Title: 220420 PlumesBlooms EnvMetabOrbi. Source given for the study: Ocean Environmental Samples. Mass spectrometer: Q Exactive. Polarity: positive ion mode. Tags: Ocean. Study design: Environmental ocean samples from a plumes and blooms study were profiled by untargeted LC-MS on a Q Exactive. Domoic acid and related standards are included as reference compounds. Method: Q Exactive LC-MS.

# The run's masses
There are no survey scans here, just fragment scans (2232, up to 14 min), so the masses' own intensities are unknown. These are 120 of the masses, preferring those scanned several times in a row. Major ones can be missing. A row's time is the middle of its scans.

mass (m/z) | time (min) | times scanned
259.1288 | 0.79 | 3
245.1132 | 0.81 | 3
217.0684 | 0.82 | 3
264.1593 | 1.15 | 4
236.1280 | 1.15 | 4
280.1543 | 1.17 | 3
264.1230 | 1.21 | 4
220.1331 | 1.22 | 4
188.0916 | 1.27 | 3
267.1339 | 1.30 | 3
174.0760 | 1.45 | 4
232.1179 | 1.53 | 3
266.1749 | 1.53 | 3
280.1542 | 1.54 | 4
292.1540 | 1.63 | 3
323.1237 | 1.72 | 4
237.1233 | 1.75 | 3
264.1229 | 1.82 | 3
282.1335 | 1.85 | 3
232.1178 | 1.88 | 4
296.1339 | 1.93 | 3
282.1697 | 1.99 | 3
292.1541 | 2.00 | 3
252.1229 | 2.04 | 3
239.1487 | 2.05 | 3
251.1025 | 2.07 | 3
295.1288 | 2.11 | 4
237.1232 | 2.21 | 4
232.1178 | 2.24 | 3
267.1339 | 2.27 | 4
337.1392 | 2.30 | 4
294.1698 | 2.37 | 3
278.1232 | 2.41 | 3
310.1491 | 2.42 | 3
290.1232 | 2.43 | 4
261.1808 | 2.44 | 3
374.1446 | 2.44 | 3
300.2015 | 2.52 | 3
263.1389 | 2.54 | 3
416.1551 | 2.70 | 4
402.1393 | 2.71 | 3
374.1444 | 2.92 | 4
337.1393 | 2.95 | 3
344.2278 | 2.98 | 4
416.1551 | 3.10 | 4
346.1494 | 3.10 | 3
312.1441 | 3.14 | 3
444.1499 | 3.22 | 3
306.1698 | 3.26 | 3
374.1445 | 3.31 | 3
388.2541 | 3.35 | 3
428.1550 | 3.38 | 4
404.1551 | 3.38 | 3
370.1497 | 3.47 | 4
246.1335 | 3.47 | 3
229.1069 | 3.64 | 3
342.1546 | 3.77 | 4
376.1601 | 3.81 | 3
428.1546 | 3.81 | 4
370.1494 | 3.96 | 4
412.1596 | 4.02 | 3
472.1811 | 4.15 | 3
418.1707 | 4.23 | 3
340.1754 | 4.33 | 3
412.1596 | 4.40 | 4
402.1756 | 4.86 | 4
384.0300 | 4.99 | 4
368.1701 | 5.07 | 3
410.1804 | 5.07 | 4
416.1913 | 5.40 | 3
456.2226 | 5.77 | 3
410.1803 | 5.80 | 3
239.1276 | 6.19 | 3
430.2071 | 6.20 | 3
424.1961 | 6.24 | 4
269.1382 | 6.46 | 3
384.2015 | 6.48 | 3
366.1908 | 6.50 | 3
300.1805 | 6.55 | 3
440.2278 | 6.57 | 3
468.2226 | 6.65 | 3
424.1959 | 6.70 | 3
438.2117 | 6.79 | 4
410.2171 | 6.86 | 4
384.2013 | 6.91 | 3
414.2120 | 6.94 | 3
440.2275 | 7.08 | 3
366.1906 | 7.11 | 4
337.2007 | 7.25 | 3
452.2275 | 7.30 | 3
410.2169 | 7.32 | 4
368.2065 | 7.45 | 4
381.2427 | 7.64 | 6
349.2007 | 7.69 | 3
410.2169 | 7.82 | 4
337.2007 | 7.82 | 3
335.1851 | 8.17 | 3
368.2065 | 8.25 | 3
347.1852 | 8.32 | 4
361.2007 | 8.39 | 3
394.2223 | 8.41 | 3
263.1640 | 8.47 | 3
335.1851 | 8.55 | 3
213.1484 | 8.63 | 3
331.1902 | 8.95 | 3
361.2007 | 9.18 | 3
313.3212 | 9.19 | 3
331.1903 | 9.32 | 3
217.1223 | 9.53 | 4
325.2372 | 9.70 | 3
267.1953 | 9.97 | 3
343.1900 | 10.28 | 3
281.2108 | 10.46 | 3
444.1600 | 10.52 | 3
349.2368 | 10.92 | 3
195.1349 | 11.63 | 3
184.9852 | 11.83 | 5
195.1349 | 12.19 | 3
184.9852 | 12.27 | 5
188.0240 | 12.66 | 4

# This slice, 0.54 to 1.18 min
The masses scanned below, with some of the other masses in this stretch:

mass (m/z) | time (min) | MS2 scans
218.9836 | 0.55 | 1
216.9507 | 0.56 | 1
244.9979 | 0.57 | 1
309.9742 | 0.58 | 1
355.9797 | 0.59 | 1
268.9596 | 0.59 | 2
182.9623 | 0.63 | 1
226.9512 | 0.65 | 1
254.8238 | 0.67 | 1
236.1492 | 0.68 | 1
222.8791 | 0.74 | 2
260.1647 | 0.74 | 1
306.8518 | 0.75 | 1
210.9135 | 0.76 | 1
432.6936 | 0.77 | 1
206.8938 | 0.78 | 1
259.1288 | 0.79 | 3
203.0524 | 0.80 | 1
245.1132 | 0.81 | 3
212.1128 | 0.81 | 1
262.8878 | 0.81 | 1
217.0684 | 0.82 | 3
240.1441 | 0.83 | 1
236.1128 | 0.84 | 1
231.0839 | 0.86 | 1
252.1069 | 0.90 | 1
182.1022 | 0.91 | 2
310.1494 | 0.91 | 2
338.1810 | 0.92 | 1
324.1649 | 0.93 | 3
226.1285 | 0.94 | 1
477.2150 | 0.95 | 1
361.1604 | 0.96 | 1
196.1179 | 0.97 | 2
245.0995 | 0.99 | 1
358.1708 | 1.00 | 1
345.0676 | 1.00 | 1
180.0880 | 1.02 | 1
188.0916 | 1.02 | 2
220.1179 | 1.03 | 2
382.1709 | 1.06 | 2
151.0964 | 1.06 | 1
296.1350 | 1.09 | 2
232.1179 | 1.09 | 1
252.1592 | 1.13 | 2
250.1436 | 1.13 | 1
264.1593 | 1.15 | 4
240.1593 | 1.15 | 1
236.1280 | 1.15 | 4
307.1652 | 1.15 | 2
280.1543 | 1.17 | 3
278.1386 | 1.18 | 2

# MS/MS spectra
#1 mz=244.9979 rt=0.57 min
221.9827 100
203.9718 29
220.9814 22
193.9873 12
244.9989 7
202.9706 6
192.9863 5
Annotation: Reads as inorganic or metal-containing ion.

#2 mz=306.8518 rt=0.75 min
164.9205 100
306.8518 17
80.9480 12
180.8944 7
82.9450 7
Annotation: Reads as inorganic or metal-containing ion.

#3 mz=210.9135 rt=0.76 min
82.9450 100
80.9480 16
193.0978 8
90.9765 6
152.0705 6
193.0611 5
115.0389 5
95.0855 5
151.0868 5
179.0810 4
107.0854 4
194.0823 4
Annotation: Formula: undetermined. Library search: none.

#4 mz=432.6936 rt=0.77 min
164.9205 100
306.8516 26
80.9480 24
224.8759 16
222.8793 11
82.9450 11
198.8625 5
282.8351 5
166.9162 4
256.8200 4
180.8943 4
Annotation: Reads as inorganic or metal-containing ion.

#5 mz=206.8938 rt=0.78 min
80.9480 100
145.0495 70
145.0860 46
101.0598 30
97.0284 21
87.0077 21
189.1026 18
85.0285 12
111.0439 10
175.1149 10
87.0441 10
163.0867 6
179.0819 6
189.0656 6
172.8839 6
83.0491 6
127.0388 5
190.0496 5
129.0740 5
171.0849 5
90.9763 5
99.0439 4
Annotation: Likely salt cluster ion: CHO2Cl2Na4+.

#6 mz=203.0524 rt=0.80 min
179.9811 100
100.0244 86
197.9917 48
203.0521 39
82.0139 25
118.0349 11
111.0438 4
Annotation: Best ion formula, uncertain: C6H12NaO6+. This spectrum alone may not be enough to confirm it. Much of the strong signal is not assigned to this ion.

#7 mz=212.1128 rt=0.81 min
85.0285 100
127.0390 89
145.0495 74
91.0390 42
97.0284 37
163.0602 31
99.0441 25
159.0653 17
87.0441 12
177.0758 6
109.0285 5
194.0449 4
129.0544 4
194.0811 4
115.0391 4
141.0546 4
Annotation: Tentatively Methyl beta-galactoside, COC1OC(CO)C(O)C(O)C1O or a related isomer (C7H14O6, [M+NH4]+). Likely class: Organooxygen compounds.
Peaks:
  85.0285 = C4H5O2+
  87.0441 = C4H7O2+
  91.0390 = C3H7O3+
  97.0284 = C5H5O2+
  99.0441 = C5H7O2+
  109.0285 = C6H5O2+
  115.0391 = C5H7O3+
  127.0390 = C6H7O3+
  129.0544 = C6H9O3+
  141.0546 = C7H9O3+
  145.0495 = C6H9O4+
  159.0653 = C7H11O4+ loss of 2 H2O + NH3
  163.0602 = C6H11O5+
  177.0758 = C7H13O5+ loss of H2O + NH3

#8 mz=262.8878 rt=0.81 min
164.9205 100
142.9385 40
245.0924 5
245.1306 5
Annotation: Reads as inorganic or metal-containing ion.

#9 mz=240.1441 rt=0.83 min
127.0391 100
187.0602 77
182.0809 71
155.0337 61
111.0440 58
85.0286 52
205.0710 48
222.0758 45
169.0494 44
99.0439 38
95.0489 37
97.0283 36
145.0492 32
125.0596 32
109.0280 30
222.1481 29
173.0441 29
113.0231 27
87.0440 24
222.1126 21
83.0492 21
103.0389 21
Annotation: Best ion formula, uncertain: C9H22NO6+. This spectrum alone may not be enough to confirm it.
Peaks:
  83.0492 = C5H7O+
  85.0286 = C4H5O2+
  87.0440 = C4H7O2+
  95.0489 = C6H7O+
  97.0283 = C5H5O2+
  99.0439 = C5H7O2+
  103.0389 = C4H7O3+
  109.0280 = C6H5O2+
  111.0440 = C6H7O2+
  113.0231 = C5H5O3+
  125.0596 = C7H9O2+
  127.0391 = C6H7O3+
  145.0492 = C6H9O4+

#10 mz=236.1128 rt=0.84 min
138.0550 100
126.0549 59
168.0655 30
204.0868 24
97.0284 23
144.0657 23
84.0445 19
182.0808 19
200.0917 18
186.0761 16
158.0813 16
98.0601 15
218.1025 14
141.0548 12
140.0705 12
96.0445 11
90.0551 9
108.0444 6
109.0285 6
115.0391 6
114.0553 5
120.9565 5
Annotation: Likely Methyl 2-acetamido-2-deoxy-glucopyranoside, COC1OC(CO)C(O)C(O)C1NC(C)=O or a close isomer (C9H17NO6, [M+H]+).
Peaks:
  84.0445 = C4H6NO+
  90.0551 = C3H8NO2+
  96.0445 = C5H6NO+
  97.0284 = C5H5O2+
  98.0601 = C5H8NO+
  108.0444 = C6H6NO+
  109.0285 = C6H5O2+
  114.0553 = C5H8NO2+
  115.0391 = C5H7O3+
  126.0549 = C6H8NO2+
  138.0550 = C7H8NO2+
  140.0705 = C7H10NO2+
  141.0548 = C7H9O3+
  144.0657 = C6H10NO3+ loss of C3H8O3
  158.0813 = C7H12NO3+ loss of C2H6O3
  168.0655 = C8H10NO3+
  182.0808 = C9H12NO3+ loss of 3 H2O
  186.0761 = C8H12NO4+
  200.0917 = C9H14NO4+ loss of 2 H2O
  204.0868 = C8H14NO5+ loss of CH4O
  218.1025 = C9H16NO5+ loss of H2O

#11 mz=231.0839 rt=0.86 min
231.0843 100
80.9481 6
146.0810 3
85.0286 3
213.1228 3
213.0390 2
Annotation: The ion is C8H16NaO6+. Another ion of the same compound would help confirm this.

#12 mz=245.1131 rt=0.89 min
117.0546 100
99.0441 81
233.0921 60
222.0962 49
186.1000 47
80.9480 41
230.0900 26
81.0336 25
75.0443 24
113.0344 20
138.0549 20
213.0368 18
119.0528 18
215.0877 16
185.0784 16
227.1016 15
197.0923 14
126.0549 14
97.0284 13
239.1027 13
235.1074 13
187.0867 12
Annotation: Best ion formula, uncertain: C10H17N2O5+.
Peaks:
  75.0443 = C3H7O2+
  81.0336 = C5H5O+
  97.0284 = C5H5O2+
  99.0441 = C5H7O2+
  113.0344 = C4H5N2O2+
  117.0546 = C5H9O3+
  126.0549 = C6H8NO2+
  138.0549 = C7H8NO2+
  197.0923 = C9H13N2O3+ loss of CH4O2
  230.0900 = C9H14N2O5+•

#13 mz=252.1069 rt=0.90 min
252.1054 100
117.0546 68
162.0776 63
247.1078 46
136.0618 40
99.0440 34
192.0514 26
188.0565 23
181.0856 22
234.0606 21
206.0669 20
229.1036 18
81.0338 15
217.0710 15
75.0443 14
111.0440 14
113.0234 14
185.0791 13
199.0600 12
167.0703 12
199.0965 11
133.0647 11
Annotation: Neutral losses: H2O + NH3 to 217.0710. Low-mass fragments fit 117.0546 C5H9O3+, 111.0440 C6H7O2+, 99.0440 C5H7O2+, 81.0338 C5H5O+, 75.0443 C3H7O2+. Formula: undetermined. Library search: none.

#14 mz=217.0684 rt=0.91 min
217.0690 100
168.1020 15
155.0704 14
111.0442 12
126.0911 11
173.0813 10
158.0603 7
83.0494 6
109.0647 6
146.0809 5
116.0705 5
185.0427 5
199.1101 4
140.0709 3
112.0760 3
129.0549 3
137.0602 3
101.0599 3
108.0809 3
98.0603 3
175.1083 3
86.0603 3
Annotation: Appears at about the same time as scan 7, and the two masses fit one molecule, C7H14O6, as [M+NH4]+ there and [M+Na]+ here. The ion is then C7H14NaO6+.

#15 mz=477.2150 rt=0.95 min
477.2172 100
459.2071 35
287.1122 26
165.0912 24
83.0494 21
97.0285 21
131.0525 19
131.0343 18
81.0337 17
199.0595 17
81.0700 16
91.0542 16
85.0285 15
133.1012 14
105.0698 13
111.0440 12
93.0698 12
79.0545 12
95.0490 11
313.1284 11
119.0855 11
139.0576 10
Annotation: Low-mass fragments fit 165.0912 C10H13O2+, 133.1012 C10H13+, 131.0343 C5H7O4+, 119.0855 C9H11+, 111.0440 C6H7O2+, 105.0698 C8H9+, 97.0285 C5H5O2+, 95.0490 C6H7O+, 93.0698 C7H9+, 91.0542 C7H7+, 85.0285 C4H5O2+, 83.0494 C5H7O+, 81.0700 C6H9+, 81.0337 C5H5O+, 79.0545 C6H7+. Commonly read as 91.0542 (benzyl or tropylium), though other structures fit. Ranked ion formulas (unconfirmed): C22H39O7P2+, score 0.32. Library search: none.

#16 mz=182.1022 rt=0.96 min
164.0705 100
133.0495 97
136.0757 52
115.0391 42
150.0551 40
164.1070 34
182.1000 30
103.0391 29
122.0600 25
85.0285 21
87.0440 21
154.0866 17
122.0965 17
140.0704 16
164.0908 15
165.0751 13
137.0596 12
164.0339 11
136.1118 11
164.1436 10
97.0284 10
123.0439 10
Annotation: Ion C6H16NO5+, likely [M+NH4]+ of C6H12O5; structure open.

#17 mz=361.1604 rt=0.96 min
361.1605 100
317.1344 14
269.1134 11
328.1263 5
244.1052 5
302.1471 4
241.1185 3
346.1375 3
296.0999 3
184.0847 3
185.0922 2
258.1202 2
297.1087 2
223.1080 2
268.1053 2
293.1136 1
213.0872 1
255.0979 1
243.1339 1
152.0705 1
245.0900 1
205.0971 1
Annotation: Ion C15H25N2O8+, likely [M+H]+ of C15H24N2O8; structure open. Likely class: Carboxylic acids and derivatives.
Chance of each structure for C15H24N2O8 [M+H]+:
  COC1=C(NC(C(=O)O)C(C)O)CC(O)(CO)CC1=NC=C(O)CO (in silico), p=6%
  COC1=C(NCC(C)=O)CC(O)(CO)C(O)C1=NC(C(=O)O)C(C)O, p=4%
  something else, p=90%
Peaks:
  152.0705 = C8H10NO2+
  184.0847 = C8H12N2O3+•
  185.0922 = C8H13N2O3+
  213.0872 = C9H13N2O4+
  223.1080 = C11H15N2O3+
  241.1185 = C11H17N2O4+
  243.1339 = C11H19N2O4+
  244.1052 = C10H16N2O5+•
  255.0979 = C11H15N2O5+
  258.1202 = C11H18N2O5+•
  268.1053 = C12H16N2O5+•
  269.1134 = C12H17N2O5+ loss of C3H8O3
  293.1136 = C14H17N2O5+
  296.0999 = C13H16N2O6+•
  297.1087 = C13H17N2O6+
  302.1471 = C13H22N2O6+•
  317.1344 = C13H21N2O7+ loss of C2H4O
  328.1263 = C14H20N2O7+•
  346.1375 = C14H22N2O8+•
  361.1605 = C15H25N2O8+ precursor

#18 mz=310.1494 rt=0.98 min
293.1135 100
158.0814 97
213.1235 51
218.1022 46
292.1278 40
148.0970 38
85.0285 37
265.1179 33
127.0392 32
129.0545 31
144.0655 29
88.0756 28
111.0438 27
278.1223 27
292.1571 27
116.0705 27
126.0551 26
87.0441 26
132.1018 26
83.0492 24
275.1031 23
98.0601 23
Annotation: Ion C12H24NO8+, likely [M+H]+ of C12H23NO8; structure open. A better scan would help confirm this.
Chance of each structure for C12H23NO8 [M+H]+:
  COC1OC(CC2(CO)NCC(O)C2O)C(O)C(O)C1O, p=6%
  COC1OC(CN2CC(O)C(O)C2CO)C(O)C(O)C1O, p=4%
  something else, p=90%
Peaks:
  83.0492 = C5H7O+
  85.0285 = C4H5O2+
  87.0441 = C4H7O2+
  88.0756 = C4H10NO+
  98.0601 = C5H8NO+
  111.0438 = C6H7O2+
  116.0705 = C5H10NO2+
  126.0551 = C6H8NO2+
  127.0392 = C6H7O3+
  129.0545 = C6H9O3+
  132.1018 = C6H14NO2+
  144.0655 = C6H10NO3+
  148.0970 = C6H14NO3+
  158.0814 = C7H12NO3+
  218.1022 = C9H16NO5+ loss of C3H8O3

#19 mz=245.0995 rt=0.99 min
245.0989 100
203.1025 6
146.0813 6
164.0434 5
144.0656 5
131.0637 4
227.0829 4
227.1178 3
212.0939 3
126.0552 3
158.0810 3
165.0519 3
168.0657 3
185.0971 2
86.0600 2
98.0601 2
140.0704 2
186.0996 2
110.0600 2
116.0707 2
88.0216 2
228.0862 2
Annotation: Low-mass fragments fit 168.0657 C8H10NO3+, 140.0704 C7H10NO2+, 126.0552 C6H8NO2+, 116.0707 C5H10NO2+, 110.0600 C6H8NO+, 98.0601 C5H8NO+, 86.0600 C4H8NO+. Formula: undetermined. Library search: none.

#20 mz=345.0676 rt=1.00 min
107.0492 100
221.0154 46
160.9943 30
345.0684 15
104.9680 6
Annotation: Ranked ion formulas (unconfirmed): C11H13N4O9+, score 0.79. The first would be C11H12N4O9 as [M+H]+. If C11H13N4O9+: fragment formulas: 221.0154 C4H5N4O7+, 107.0492 C7H7O+. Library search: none.

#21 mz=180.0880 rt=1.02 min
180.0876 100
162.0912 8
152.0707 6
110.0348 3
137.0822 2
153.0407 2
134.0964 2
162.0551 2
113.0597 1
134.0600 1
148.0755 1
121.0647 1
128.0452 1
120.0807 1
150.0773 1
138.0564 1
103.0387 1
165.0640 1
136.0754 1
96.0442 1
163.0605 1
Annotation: Ion C7H10N5O+, likely [M+H]+ of C7H9N5O; structure open.

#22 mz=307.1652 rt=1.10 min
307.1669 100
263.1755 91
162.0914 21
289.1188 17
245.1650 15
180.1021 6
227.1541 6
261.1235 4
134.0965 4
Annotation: Best ion formula, uncertain: C16H23N2O4+. Another ion of the same compound would help confirm this.
Peaks:
  134.0965 = C9H12N+
  162.0914 = C10H12NO+
  180.1021 = C10H14NO2+
  227.1541 = C15H19N2+ loss of CH4O4
  245.1650 = C15H21N2O+ loss of CH2O3
  261.1235 = C14H17N2O3+ loss of C2H6O
  263.1755 = C15H23N2O2+ loss of CO2
  307.1669 = C16H23N2O4+ precursor

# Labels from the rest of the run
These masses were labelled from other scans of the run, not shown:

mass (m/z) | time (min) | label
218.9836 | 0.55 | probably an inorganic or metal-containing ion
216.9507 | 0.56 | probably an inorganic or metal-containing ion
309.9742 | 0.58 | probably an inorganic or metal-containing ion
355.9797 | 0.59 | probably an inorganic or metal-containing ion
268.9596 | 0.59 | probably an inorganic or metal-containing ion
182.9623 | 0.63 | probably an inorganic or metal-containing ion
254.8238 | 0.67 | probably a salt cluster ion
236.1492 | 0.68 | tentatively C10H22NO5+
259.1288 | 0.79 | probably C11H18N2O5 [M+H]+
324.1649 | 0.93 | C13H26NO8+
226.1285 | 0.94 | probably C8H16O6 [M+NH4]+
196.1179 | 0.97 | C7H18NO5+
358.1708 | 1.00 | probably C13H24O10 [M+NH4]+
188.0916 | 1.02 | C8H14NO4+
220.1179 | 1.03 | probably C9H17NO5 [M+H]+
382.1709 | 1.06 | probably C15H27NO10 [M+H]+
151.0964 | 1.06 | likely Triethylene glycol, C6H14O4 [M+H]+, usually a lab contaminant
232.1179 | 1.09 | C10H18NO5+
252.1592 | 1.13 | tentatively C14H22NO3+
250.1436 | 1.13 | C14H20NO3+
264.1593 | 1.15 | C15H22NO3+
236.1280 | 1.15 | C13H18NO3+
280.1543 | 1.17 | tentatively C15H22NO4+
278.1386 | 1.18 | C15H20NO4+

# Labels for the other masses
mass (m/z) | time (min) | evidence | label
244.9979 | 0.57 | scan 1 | probably an inorganic or metal-containing ion
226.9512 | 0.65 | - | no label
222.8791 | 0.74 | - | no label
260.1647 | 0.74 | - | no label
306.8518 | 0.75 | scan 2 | probably an inorganic or metal-containing ion
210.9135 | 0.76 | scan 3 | no label
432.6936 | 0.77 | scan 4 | probably an inorganic or metal-containing ion
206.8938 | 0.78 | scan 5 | probably a salt cluster ion
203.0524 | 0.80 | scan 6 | tentatively C6H12NaO6+ (the spectrum may be mixed)
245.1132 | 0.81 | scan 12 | tentatively C10H17N2O5+
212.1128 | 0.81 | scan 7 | tentatively Methyl beta-galactoside or an isomer, C7H14O6 [M+NH4]+
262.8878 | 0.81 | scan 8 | probably an inorganic or metal-containing ion
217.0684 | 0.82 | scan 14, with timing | probably [M+Na]+ of the molecule that gives 212.1128 (tentatively Methyl beta-galactoside or an isomer)
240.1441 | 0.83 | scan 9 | tentatively C9H22NO6+
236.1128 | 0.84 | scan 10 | likely Methyl 2-acetamido-2-deoxy-glucopyranoside or an isomer, C9H17NO6 [M+H]+
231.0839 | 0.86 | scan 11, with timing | probably [M+Na]+ of the molecule that gives 226.1285 (C8H16O6)
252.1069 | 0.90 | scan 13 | no label
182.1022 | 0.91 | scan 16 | probably C6H12O5 [M+NH4]+
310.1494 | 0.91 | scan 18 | probably C12H23NO8 [M+H]+
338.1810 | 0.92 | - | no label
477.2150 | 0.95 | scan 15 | no label
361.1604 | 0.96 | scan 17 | probably C15H24N2O8 [M+H]+
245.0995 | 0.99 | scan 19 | no label
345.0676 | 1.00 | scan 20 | no label
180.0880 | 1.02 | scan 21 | probably C7H9N5O [M+H]+
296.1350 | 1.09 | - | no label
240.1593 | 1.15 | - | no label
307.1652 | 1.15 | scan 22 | tentatively C16H23N2O4+

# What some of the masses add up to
- At 0.81 min, 2 masses probably come from one molecule, tentatively Methyl beta-galactoside or an isomer (C7H14O6): 212.1128 [M+NH4]+ and 217.0684 [M+Na]+.
- At 0.94 min, 2 masses probably come from one molecule, C8H16O6: 226.1285 [M+NH4]+ and 231.0839 [M+Na]+.